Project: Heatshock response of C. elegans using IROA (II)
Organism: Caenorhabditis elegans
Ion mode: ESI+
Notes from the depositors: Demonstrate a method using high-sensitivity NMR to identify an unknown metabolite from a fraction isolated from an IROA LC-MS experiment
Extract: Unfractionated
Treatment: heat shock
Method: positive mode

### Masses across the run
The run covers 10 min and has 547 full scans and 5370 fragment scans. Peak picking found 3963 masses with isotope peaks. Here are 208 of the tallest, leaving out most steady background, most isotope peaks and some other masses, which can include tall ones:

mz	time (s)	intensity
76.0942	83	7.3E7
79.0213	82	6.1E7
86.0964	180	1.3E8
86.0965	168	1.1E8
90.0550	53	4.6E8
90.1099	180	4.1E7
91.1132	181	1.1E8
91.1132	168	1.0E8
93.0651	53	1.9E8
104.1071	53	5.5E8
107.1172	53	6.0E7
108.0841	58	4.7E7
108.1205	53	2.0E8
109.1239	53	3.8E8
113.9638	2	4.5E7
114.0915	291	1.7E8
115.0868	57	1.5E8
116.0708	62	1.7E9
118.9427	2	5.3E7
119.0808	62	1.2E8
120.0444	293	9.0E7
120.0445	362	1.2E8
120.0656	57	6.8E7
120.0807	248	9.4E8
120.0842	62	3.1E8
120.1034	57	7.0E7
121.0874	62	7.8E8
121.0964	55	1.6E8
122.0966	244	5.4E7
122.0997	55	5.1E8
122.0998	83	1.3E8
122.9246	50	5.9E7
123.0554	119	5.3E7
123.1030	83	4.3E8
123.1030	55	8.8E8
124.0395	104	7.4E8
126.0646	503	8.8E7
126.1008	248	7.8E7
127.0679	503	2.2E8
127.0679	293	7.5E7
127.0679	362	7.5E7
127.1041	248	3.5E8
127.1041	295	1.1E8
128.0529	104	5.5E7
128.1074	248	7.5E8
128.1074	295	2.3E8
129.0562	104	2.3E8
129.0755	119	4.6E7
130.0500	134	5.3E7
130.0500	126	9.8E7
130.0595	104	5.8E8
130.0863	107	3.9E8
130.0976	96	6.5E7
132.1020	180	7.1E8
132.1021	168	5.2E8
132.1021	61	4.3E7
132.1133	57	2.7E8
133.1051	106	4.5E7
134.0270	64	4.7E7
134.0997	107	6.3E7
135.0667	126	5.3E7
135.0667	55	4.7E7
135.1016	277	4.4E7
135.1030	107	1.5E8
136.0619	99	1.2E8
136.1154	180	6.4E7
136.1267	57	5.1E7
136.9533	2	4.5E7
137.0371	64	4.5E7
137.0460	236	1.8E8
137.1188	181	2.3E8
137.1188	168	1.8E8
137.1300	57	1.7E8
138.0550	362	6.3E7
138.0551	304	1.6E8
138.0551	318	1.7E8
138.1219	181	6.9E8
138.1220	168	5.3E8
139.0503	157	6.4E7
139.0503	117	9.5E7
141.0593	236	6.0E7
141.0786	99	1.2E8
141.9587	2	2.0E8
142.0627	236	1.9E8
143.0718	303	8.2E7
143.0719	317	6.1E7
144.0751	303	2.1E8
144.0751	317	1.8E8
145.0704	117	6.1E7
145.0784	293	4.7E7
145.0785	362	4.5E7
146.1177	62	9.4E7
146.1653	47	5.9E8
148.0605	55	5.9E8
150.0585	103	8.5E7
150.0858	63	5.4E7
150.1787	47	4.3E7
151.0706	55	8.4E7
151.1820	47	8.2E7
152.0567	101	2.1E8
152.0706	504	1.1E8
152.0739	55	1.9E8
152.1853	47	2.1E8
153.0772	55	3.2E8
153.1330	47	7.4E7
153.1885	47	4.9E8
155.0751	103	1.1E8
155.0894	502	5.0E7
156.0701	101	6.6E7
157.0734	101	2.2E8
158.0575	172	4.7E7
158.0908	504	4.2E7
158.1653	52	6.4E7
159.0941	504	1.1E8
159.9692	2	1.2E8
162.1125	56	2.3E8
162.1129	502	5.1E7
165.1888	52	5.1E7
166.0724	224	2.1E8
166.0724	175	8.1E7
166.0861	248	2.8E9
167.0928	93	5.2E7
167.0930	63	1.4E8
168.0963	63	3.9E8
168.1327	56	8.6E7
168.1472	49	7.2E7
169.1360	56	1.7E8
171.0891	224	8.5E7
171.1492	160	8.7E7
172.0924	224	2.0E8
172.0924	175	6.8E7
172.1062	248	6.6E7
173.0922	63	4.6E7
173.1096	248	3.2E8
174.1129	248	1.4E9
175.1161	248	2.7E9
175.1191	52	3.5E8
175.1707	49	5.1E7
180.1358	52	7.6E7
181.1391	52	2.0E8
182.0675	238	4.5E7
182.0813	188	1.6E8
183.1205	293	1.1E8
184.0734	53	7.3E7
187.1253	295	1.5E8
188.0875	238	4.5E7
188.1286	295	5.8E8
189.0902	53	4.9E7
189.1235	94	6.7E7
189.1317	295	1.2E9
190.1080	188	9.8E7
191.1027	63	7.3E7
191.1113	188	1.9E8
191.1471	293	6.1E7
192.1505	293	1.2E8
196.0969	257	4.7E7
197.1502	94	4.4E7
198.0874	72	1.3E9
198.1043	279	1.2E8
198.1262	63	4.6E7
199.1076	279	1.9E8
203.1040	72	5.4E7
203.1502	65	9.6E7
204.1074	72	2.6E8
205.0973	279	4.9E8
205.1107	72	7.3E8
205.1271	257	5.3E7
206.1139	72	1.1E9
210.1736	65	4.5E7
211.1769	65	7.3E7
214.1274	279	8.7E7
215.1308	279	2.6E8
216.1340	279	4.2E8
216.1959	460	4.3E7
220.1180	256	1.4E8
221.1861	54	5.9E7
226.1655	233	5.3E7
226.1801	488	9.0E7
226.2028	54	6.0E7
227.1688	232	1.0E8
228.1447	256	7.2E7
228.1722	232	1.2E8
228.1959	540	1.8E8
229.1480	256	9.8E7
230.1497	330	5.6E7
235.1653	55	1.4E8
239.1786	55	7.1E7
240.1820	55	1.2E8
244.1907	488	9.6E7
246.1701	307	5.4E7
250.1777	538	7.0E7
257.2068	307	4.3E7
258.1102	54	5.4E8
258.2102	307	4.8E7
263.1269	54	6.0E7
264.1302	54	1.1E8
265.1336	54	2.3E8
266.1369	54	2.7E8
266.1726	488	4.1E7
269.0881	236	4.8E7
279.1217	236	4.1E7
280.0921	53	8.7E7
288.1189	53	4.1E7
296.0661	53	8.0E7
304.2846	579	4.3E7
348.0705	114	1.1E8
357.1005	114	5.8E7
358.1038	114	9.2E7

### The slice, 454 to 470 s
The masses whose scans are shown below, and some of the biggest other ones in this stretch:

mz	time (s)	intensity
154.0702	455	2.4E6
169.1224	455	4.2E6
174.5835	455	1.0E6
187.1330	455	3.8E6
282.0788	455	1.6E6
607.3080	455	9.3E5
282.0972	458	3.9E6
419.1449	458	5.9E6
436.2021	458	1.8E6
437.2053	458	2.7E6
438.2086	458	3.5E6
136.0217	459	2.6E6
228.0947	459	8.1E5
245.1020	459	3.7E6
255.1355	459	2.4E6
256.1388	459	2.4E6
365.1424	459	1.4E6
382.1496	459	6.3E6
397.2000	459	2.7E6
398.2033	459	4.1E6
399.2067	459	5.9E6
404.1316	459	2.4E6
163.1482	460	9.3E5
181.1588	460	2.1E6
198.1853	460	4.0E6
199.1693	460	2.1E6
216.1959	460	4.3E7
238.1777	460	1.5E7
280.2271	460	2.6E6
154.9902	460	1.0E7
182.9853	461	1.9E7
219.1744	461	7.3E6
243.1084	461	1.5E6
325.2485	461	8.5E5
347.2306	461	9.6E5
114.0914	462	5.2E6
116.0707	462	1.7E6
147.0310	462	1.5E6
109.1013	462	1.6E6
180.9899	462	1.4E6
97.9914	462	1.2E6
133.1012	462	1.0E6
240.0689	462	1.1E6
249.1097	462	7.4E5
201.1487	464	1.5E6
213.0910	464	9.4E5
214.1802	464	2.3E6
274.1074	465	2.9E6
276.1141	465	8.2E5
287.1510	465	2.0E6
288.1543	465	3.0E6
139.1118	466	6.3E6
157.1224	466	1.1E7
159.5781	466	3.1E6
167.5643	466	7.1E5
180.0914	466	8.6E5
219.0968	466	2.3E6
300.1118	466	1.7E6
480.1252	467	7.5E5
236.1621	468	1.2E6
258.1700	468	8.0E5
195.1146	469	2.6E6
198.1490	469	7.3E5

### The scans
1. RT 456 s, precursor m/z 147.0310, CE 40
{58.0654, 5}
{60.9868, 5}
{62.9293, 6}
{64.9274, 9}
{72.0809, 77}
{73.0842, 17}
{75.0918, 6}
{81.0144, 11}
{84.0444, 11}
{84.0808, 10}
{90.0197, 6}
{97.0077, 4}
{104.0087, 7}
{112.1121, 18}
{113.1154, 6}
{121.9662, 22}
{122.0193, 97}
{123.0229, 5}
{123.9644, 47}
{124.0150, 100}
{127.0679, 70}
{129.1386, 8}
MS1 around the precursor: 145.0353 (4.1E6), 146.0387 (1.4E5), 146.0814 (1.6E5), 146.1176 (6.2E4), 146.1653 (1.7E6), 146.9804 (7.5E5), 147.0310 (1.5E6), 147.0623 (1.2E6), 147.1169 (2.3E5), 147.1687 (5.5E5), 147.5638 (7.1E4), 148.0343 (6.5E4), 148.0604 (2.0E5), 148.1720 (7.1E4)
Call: Small ions: 84.0444 C4H6NO+. Formula: undetermined. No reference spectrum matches. The spectrum may be mixed.

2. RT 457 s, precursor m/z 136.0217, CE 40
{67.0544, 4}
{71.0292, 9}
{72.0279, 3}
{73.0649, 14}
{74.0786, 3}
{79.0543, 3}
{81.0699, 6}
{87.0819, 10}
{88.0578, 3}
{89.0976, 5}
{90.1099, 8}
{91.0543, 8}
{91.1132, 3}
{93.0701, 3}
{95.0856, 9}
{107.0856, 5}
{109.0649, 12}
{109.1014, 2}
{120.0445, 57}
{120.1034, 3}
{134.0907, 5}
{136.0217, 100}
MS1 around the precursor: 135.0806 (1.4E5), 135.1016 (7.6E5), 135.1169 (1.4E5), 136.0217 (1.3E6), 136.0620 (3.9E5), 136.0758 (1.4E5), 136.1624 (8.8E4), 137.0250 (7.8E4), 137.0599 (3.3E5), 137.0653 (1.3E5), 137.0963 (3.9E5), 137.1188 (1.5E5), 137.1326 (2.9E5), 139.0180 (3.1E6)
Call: Formula: undetermined. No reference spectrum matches.

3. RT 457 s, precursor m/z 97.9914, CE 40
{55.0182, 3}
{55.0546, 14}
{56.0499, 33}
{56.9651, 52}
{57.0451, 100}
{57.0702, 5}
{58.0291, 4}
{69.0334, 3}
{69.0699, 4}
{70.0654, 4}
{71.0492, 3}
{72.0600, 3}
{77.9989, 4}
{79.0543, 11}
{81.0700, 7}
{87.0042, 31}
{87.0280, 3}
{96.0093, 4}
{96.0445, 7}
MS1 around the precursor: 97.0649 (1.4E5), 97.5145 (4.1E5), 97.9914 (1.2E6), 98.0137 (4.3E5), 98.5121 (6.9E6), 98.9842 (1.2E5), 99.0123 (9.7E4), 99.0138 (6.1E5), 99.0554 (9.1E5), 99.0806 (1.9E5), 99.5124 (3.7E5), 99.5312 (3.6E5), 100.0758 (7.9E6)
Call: Formula: undetermined. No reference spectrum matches. The spectrum may be mixed.

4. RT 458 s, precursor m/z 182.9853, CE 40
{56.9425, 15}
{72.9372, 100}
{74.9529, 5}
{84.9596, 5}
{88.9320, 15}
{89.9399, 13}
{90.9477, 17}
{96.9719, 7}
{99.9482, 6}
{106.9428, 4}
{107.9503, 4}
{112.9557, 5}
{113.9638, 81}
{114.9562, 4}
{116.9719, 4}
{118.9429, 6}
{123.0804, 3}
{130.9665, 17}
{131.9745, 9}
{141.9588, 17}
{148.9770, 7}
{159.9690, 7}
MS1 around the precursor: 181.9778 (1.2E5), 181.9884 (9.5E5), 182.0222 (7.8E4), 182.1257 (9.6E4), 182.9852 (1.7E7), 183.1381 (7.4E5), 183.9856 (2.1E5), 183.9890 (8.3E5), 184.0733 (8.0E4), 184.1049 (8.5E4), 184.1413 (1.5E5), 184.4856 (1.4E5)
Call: Reads as inorganic or metal-containing ion. (p = 0.80)

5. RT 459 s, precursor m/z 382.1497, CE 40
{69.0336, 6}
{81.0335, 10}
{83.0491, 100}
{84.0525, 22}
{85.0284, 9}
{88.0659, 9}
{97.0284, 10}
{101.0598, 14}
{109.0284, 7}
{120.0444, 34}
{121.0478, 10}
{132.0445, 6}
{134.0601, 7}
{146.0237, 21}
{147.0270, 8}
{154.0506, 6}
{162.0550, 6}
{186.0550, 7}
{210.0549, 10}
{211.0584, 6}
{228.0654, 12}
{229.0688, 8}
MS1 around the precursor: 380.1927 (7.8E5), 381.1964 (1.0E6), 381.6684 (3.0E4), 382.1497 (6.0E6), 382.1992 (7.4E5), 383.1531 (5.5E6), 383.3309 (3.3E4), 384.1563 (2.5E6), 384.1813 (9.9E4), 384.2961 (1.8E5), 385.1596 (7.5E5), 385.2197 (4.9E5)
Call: Small ions: 109.0284 C6H5O2+, 101.0598 C5H9O2+, 97.0284 C5H5O2+, 85.0284 C4H5O2+, 83.0491 C5H7O+, 81.0335 C5H5O+, 69.0336 C4H5O+. Formula: undetermined. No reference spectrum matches.

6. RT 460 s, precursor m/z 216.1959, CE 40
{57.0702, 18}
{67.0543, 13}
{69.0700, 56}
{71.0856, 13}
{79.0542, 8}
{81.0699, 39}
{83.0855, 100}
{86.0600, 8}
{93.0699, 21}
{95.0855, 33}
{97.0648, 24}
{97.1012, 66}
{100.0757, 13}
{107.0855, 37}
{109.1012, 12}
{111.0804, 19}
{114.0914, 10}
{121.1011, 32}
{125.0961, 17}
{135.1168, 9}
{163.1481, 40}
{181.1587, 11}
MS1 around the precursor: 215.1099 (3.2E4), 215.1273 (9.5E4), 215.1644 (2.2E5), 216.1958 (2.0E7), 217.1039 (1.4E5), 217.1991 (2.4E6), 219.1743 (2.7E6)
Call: Ion formula C12H26NO2+; adduct and structure open. (p = 1.00).
Assigned peaks:
181.1587 = C12H21O+ (loss of H2O + NH3)
163.1481 = C12H19+ (loss of 2 H2O + NH3)
135.1168 = C10H15+
121.1011 = C9H13+
114.0914 = C6H12NO+
111.0804 = C7H11O+
109.1012 = C8H13+
107.0855 = C8H11+
100.0757 = C5H10NO+
97.1012 = C7H13+
97.0648 = C6H9O+
95.0855 = C7H11+
93.0699 = C7H9+
86.0600 = C4H8NO+
83.0855 = C6H11+
81.0699 = C6H9+
79.0542 = C6H7+
71.0856 = C5H11+
69.0700 = C5H9+
67.0543 = C5H7+
57.0702 = C4H9+

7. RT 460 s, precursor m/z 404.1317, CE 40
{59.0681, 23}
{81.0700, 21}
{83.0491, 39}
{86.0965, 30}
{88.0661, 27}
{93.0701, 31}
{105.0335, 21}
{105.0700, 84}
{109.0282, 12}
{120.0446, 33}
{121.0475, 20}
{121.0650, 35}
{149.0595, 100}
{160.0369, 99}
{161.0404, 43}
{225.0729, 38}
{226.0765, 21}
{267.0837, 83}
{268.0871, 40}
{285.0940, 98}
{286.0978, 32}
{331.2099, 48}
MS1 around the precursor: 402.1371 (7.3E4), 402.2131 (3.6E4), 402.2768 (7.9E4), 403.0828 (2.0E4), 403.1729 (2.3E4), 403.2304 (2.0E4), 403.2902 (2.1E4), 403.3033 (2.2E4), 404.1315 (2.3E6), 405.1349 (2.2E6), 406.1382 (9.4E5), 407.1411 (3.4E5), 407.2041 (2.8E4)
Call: Small ions: 121.0650 C8H9O+, 109.0282 C6H5O2+, 105.0700 C8H9+, 93.0701 C7H9+, 86.0965 C5H12N+, 83.0491 C5H7O+, 81.0700 C6H9+. Commonly read as 86.0965 (leucine or isoleucine immonium), though other structures fit. Formula: undetermined. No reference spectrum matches.

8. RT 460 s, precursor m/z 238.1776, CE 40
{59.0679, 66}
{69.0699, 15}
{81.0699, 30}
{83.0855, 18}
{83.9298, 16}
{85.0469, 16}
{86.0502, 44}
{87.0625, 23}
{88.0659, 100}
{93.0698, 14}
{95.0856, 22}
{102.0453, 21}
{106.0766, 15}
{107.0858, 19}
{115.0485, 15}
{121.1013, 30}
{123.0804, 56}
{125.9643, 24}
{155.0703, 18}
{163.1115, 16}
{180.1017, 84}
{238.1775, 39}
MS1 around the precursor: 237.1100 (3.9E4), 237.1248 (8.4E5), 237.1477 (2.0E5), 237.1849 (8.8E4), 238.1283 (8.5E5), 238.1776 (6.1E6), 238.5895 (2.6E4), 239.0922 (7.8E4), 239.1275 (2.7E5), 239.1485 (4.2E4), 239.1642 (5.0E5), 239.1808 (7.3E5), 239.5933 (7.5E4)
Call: Appears at about the same time as scan 6, and together they fit one molecule, C12H25NO2, as [M+H]+ there and [M+Na]+ here. The ion is then C12H25NNaO2+.

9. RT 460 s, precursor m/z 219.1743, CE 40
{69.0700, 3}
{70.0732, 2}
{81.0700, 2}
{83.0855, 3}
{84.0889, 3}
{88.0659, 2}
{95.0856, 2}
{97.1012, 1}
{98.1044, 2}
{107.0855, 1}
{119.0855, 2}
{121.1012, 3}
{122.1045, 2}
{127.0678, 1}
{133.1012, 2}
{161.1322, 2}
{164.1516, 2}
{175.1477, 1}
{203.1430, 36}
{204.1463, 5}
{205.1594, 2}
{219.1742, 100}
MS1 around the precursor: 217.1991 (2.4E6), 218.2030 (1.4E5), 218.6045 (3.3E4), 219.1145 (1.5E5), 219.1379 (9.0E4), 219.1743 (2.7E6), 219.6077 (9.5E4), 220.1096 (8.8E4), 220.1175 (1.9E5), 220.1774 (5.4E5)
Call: Ion formula C15H23O+; adduct and structure open. (p = 0.99).
Assigned peaks:
219.1742 = C15H23O+ (precursor)
205.1594 = C14H21O+ (loss of CH2)
203.1430 = C14H19O+ (loss of CH4)
161.1322 = C12H17+ (loss of C3H6O)
133.1012 = C10H13+ (loss of C5H10O)
121.1012 = C9H13+ (loss of C6H10O)
119.0855 = C9H11+
97.1012 = C7H13+
95.0856 = C7H11+
83.0855 = C6H11+
81.0700 = C6H9+
69.0700 = C5H9+

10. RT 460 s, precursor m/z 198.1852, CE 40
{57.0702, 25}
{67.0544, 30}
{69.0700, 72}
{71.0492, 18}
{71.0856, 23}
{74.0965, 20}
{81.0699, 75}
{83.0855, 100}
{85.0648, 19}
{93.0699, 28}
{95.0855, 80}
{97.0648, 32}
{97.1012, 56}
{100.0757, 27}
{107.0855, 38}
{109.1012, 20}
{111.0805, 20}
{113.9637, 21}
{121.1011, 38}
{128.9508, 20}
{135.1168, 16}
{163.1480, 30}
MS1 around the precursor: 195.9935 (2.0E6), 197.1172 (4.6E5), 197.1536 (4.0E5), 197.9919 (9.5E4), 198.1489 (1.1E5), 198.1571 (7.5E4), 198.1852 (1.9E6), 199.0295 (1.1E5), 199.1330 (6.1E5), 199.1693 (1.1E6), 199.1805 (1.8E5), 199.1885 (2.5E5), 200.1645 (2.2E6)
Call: Comes out with scan 6, and the two masses fit one molecule, C12H25NO2, as [M+H]+ there and [M+H-H2O]+ here. Going by this scan only: Tentatively the lipid FA 12:1 amide (C12H23NO, [M+H]+). (p = 0.69).
Assigned peaks:
163.1480 = C12H19+ (loss of H2O + NH3)
135.1168 = C10H15+
121.1011 = C9H13+
111.0805 = C7H11O+ (loss of C5H13N)
109.1012 = C8H13+ (loss of C4H11NO)
107.0855 = C8H11+
100.0757 = C5H10NO+ (loss of C7H14)
97.1012 = C7H13+
97.0648 = C6H9O+
95.0855 = C7H11+
93.0699 = C7H9+
85.0648 = C5H9O+
83.0855 = C6H11+
81.0699 = C6H9+
74.0965 = C4H12N+
71.0856 = C5H11+
71.0492 = C4H7O+
69.0700 = C5H9+
67.0544 = C5H7+
57.0702 = C4H9+

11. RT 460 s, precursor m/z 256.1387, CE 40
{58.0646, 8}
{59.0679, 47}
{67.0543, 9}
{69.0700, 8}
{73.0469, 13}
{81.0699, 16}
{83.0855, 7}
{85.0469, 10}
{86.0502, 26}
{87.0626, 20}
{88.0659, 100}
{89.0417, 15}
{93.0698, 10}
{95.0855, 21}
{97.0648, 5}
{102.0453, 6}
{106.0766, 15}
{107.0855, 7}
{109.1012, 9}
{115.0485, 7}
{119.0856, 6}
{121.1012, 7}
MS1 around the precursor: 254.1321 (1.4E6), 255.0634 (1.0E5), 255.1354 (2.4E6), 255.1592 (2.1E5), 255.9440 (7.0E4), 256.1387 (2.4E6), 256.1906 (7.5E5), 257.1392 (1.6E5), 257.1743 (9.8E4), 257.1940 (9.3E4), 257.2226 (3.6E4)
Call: Small ions: 69.0700 C5H9+, 67.0543 C5H7+. Formula: undetermined. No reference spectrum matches.

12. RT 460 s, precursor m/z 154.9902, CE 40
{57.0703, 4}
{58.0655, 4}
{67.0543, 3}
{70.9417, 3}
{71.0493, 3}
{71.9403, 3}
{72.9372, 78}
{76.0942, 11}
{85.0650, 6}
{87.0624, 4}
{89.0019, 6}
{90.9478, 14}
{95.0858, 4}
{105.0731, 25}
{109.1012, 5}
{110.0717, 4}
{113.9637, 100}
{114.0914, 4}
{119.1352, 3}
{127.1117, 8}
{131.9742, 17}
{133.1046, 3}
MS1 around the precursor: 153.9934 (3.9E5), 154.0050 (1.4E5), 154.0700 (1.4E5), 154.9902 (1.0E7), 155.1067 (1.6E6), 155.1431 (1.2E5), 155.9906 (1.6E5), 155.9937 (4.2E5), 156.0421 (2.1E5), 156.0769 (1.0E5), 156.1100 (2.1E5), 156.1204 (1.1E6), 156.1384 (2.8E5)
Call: Reads as inorganic or metal-containing ion. (p = 0.80)

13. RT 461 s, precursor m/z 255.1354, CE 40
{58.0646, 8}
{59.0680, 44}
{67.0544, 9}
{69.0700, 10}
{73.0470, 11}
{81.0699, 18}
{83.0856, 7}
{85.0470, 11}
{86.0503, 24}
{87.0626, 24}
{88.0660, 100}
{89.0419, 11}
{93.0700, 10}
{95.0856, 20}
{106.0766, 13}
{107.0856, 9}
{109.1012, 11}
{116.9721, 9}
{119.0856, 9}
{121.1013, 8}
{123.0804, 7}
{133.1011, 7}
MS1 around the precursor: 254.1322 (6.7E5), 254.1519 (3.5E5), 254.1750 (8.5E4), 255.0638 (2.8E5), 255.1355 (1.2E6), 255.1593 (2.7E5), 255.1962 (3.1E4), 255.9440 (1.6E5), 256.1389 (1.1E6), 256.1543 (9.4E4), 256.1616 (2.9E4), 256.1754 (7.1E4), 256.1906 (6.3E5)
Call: Small ions: 133.1011 C10H13+, 123.0804 C8H11O+, 121.1013 C9H13+, 119.0856 C9H11+, 109.1012 C8H13+, 107.0856 C8H11+, 95.0856 C7H11+, 93.0700 C7H9+, 83.0856 C6H11+, 81.0699 C6H9+, 69.0700 C5H9+, 67.0544 C5H7+. Formula: undetermined. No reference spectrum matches.

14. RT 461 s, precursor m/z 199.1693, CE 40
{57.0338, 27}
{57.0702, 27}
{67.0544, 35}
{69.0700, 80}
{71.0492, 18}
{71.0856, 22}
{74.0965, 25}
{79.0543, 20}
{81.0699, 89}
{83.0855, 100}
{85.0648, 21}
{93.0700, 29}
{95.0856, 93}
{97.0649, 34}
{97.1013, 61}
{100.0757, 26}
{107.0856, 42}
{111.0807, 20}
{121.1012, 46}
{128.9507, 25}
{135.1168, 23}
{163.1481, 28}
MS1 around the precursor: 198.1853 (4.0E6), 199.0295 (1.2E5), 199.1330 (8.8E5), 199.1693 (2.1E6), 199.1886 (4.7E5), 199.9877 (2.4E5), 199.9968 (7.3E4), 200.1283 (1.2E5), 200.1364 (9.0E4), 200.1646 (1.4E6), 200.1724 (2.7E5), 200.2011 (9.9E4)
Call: Ion formula C12H23O2+; adduct and structure open. (p = 1.00).
Assigned peaks:
163.1481 = C12H19+ (loss of 2 H2O)
135.1168 = C10H15+
121.1012 = C9H13+
111.0807 = C7H11O+ (loss of C5H12O)
107.0856 = C8H11+
97.1013 = C7H13+
97.0649 = C6H9O+
95.0856 = C7H11+
93.0700 = C7H9+
85.0648 = C5H9O+
83.0855 = C6H11+
81.0699 = C6H9+
79.0543 = C6H7+
71.0856 = C5H11+
71.0492 = C4H7O+
69.0700 = C5H9+
67.0544 = C5H7+
57.0702 = C4H9+
57.0338 = C3H5O+

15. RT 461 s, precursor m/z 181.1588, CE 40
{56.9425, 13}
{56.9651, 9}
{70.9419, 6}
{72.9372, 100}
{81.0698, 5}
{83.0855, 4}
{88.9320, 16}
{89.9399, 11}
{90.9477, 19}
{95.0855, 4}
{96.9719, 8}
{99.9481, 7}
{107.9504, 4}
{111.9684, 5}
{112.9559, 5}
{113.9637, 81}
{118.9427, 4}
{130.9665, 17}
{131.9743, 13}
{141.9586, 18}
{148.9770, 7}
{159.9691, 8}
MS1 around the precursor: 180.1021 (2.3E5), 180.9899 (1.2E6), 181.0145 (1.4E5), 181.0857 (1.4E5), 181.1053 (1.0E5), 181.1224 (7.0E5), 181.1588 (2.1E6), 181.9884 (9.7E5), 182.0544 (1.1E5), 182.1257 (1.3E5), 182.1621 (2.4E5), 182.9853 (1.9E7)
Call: Ion formula C12H21O+; adduct and structure open. Another ion of the same compound would help confirm this. Much of the strong signal is not assigned to this ion. The spectrum may be mixed.

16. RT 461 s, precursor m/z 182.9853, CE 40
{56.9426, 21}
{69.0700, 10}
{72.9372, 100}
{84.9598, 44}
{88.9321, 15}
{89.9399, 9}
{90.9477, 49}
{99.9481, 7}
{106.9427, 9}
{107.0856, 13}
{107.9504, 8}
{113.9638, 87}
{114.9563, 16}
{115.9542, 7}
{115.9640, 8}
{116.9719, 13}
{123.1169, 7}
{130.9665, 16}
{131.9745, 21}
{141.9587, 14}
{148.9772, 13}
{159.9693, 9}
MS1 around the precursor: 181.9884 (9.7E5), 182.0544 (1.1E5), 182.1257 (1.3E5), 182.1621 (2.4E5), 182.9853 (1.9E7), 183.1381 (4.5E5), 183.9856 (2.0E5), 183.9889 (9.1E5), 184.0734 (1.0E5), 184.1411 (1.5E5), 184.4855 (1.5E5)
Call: Reads as inorganic or metal-containing ion. (p = 0.80)

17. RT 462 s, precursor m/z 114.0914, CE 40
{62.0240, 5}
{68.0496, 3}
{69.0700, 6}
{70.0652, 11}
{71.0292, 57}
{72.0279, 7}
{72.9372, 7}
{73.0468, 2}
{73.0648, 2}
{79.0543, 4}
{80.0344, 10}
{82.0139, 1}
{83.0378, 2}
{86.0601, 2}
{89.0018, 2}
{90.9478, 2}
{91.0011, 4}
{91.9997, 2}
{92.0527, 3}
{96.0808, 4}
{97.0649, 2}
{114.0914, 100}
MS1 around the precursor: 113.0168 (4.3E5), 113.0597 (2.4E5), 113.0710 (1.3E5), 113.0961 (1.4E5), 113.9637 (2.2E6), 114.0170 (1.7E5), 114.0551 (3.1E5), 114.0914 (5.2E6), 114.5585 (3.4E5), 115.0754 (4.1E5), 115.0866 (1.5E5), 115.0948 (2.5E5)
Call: C6H12NO+; most likely C6H11NO as [M+H]+. No structure assigned.

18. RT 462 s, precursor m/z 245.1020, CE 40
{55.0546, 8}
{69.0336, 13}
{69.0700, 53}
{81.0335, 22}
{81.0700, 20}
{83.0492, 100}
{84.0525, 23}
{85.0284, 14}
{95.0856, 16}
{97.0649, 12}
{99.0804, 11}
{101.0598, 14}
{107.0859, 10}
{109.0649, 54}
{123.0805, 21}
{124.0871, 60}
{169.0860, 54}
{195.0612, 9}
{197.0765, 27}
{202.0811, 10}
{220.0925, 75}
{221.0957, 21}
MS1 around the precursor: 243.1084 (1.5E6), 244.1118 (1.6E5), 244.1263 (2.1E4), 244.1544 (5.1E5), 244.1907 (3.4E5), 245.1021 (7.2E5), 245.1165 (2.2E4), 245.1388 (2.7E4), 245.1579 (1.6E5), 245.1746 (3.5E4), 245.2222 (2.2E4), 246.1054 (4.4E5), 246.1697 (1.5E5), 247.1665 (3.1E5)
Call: Mass differences fit C6H10O5 to 83.0492, C6H8O6 to 69.0700. Small ions: 169.0860 C9H13O3+, 124.0871 C6H10N3+, 123.0805 C8H11O+, 109.0649 C7H9O+, 107.0859 C8H11+, 101.0598 C5H9O2+, 99.0804 C6H11O+, 97.0649 C6H9O+, 95.0856 C7H11+, 85.0284 C4H5O2+, 83.0492 C5H7O+, 81.0700 C6H9+, 81.0335 C5H5O+, 69.0700 C5H9+, 69.0336 C4H5O+, 55.0546 C4H7+. Formula: undetermined. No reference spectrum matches.

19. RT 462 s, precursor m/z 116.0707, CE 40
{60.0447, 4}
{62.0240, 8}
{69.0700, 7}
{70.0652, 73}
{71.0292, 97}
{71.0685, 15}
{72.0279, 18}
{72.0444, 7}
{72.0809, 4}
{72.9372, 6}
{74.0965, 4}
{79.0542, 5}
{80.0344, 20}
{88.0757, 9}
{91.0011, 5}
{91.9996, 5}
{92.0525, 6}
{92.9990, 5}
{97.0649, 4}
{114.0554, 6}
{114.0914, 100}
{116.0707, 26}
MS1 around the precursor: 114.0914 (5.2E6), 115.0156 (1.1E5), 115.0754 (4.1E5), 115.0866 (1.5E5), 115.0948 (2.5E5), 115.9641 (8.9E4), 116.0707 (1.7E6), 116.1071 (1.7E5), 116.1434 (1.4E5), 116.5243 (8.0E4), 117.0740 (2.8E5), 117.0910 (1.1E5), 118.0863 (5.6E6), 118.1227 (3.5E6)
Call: C5H10NO2+; most likely C5H9NO2 as [M+H]+. No structure assigned. Much of the strong signal is not assigned to this ion.

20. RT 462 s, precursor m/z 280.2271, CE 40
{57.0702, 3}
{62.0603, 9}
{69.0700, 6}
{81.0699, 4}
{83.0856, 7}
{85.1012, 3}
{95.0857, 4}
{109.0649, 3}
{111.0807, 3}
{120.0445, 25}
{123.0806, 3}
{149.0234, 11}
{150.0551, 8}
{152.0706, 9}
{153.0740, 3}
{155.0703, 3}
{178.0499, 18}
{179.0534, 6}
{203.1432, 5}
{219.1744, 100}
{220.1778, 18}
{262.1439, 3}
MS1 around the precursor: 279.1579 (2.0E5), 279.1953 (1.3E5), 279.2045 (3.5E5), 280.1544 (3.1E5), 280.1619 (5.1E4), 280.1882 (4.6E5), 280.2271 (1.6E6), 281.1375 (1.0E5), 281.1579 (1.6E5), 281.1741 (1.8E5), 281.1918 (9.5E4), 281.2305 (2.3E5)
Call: Best ion formula, uncertain: C17H30NO2+. (p = 0.81).
Possible structures for C17H29NO2 [M+H]+ (probability):
2,6-ditert-butyl-4-[(2-hydroxyethylamino)methyl]phenol, CC(C)(C)c1cc(CNCCO)cc(C(C)(C)C)c1O 14%
other 86%
Assigned peaks:
219.1744 = C15H23O+ (loss of C2H7NO)
203.1432 = C14H19O+
152.0706 = C8H10NO2+
120.0445 = C7H6NO+
83.0856 = C6H11+
81.0699 = C6H9+
69.0700 = C5H9+
62.0603 = C2H8NO+

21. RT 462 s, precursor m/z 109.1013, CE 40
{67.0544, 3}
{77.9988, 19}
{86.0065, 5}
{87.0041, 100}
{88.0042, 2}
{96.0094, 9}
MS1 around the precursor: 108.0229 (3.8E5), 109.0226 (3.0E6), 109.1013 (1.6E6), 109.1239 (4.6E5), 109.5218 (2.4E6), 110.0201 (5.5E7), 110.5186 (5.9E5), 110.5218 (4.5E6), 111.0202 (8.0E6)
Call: Best ion formula, uncertain: C8H13+. This spectrum alone may not be enough to confirm it. Much of the strong signal is not assigned to this ion. The spectrum may be mixed.

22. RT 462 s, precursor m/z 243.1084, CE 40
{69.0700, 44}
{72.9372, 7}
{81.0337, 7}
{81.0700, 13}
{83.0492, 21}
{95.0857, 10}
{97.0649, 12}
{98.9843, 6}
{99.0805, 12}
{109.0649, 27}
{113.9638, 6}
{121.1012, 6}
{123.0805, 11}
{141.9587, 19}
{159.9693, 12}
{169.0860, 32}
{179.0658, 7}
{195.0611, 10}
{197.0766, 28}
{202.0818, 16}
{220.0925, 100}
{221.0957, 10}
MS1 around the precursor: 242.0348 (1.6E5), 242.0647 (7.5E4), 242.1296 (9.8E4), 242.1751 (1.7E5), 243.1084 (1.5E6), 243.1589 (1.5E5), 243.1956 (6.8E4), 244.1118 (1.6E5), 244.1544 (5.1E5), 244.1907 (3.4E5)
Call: Small ions: 169.0860 C9H13O3+. Formula: undetermined. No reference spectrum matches.

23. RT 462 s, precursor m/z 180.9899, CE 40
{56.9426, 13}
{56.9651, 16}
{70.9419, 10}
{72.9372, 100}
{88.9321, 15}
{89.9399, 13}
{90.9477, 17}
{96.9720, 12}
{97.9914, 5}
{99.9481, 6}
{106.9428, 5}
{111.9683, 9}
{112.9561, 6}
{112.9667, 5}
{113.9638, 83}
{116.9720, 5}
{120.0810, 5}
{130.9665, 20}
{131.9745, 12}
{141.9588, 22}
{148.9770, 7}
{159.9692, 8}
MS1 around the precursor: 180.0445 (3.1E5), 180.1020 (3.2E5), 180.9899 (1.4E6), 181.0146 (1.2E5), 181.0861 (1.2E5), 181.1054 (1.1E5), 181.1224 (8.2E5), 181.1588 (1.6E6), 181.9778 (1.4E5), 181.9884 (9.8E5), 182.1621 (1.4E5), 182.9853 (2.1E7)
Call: Reads as inorganic or metal-containing ion. (p = 0.80) The spectrum may be mixed.

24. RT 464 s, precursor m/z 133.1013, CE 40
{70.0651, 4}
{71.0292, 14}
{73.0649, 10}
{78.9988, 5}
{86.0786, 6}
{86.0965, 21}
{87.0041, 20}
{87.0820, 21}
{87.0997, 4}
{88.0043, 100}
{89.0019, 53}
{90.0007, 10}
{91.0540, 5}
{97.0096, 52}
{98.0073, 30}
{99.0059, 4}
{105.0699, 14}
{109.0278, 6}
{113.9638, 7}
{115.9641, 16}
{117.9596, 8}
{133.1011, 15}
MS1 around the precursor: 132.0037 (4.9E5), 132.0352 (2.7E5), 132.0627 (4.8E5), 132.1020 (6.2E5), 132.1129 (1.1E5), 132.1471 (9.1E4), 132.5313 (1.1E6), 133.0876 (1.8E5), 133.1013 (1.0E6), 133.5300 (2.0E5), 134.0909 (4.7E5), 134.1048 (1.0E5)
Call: Small ions: 105.0699 C8H9+. Formula: undetermined. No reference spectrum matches. The spectrum may be mixed.

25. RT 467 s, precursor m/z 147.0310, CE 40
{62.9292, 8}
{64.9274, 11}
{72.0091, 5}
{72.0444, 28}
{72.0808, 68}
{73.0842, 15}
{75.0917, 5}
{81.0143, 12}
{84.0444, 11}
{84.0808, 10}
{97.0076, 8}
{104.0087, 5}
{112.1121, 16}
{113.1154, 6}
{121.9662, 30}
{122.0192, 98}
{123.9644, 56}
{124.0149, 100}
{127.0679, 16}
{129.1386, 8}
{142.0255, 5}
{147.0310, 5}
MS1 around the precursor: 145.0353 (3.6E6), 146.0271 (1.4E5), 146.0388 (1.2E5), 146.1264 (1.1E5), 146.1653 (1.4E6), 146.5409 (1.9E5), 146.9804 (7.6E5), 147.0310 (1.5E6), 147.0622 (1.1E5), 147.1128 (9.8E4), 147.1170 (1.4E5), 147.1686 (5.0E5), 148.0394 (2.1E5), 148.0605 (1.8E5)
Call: Small ions: 84.0444 C4H6NO+, 72.0444 C3H6NO+. Formula: undetermined. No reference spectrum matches. The spectrum may be mixed.

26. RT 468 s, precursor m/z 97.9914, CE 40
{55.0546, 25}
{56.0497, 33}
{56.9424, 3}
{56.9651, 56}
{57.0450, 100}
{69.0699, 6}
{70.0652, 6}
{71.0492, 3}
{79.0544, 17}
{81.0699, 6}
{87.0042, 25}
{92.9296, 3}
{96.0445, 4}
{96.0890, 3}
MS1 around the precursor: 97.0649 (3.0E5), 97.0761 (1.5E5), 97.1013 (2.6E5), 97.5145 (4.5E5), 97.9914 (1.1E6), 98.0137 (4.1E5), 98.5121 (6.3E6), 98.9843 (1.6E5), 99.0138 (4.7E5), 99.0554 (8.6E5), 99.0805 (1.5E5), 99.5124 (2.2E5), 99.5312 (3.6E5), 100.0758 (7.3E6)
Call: Formula: undetermined. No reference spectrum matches. The spectrum may be mixed.

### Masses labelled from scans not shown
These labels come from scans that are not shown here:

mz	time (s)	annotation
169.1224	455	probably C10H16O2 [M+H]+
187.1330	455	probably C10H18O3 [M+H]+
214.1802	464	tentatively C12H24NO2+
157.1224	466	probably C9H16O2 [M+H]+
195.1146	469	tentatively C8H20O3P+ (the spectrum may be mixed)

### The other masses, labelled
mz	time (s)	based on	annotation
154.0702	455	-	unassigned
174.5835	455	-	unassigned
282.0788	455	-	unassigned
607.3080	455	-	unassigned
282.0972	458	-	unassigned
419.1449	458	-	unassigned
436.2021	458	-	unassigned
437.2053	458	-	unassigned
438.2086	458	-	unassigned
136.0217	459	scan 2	unassigned
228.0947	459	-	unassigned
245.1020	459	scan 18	unassigned
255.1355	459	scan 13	unassigned
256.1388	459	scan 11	unassigned
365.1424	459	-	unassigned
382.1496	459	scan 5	unassigned
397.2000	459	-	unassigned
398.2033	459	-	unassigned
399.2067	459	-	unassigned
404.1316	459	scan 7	unassigned
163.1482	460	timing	probably an in-source fragment of the molecule that gives 198.1853 (tentatively FA 12:1 amide)
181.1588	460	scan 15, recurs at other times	probably C12H21O+ (the spectrum may be mixed) (perhaps background, or a peak's tail)
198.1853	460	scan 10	tentatively FA 12:1 amide, C12H23NO [M+H]+
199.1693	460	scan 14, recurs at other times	C12H23O2+ (perhaps background, or a peak's tail)
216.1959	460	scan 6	C12H26NO2+, which with 238.1777 fits [M+H]+ of C12H25NO2
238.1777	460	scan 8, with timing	probably [M+Na]+ of the molecule that gives 216.1959 (C12H25NO2)
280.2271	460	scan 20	tentatively C17H30NO2+
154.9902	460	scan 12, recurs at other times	probably an inorganic or metal-containing ion (perhaps background, or a peak's tail)
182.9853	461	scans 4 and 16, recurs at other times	probably an inorganic or metal-containing ion (perhaps background, or a peak's tail)
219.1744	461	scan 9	C15H23O+
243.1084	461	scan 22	unassigned
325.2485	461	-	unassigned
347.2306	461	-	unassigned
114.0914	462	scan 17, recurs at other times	probably C6H11NO [M+H]+ (perhaps background, or a peak's tail)
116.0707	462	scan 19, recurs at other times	probably C5H9NO2 [M+H]+ (the spectrum may be mixed) (perhaps background, or a peak's tail)
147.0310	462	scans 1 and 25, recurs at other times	unassigned (perhaps background, or a peak's tail)
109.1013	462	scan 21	tentatively C8H13+ (the spectrum may be mixed)
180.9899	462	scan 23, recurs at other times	probably an inorganic or metal-containing ion (perhaps background, or a peak's tail)
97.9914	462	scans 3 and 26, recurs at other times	unassigned (perhaps background, or a peak's tail)
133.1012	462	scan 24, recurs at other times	unassigned (perhaps background, or a peak's tail)
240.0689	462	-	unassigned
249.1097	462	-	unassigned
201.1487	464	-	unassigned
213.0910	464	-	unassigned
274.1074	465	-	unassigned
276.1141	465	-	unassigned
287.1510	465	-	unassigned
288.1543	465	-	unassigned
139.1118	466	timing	probably [M+H-H2O]+ of the molecule that gives 157.1224 (C9H16O2)
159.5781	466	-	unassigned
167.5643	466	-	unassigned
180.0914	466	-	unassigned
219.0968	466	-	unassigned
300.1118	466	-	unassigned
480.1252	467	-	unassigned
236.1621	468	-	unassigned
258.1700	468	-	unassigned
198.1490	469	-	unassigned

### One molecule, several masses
- At 460 s, 2 masses probably come from one molecule, tentatively FA 12:1 amide (C12H23NO): 198.1853 [M+H]+ and 163.1482 fragment.
- At 460 s, 2 masses probably come from one molecule, C12H25NO2: 216.1959 [M+H]+ and 238.1777 [M+Na]+.
- At 466 s, 2 masses probably come from one molecule, C9H16O2: 157.1224 [M+H]+ and 139.1118 [M+H-H2O]+.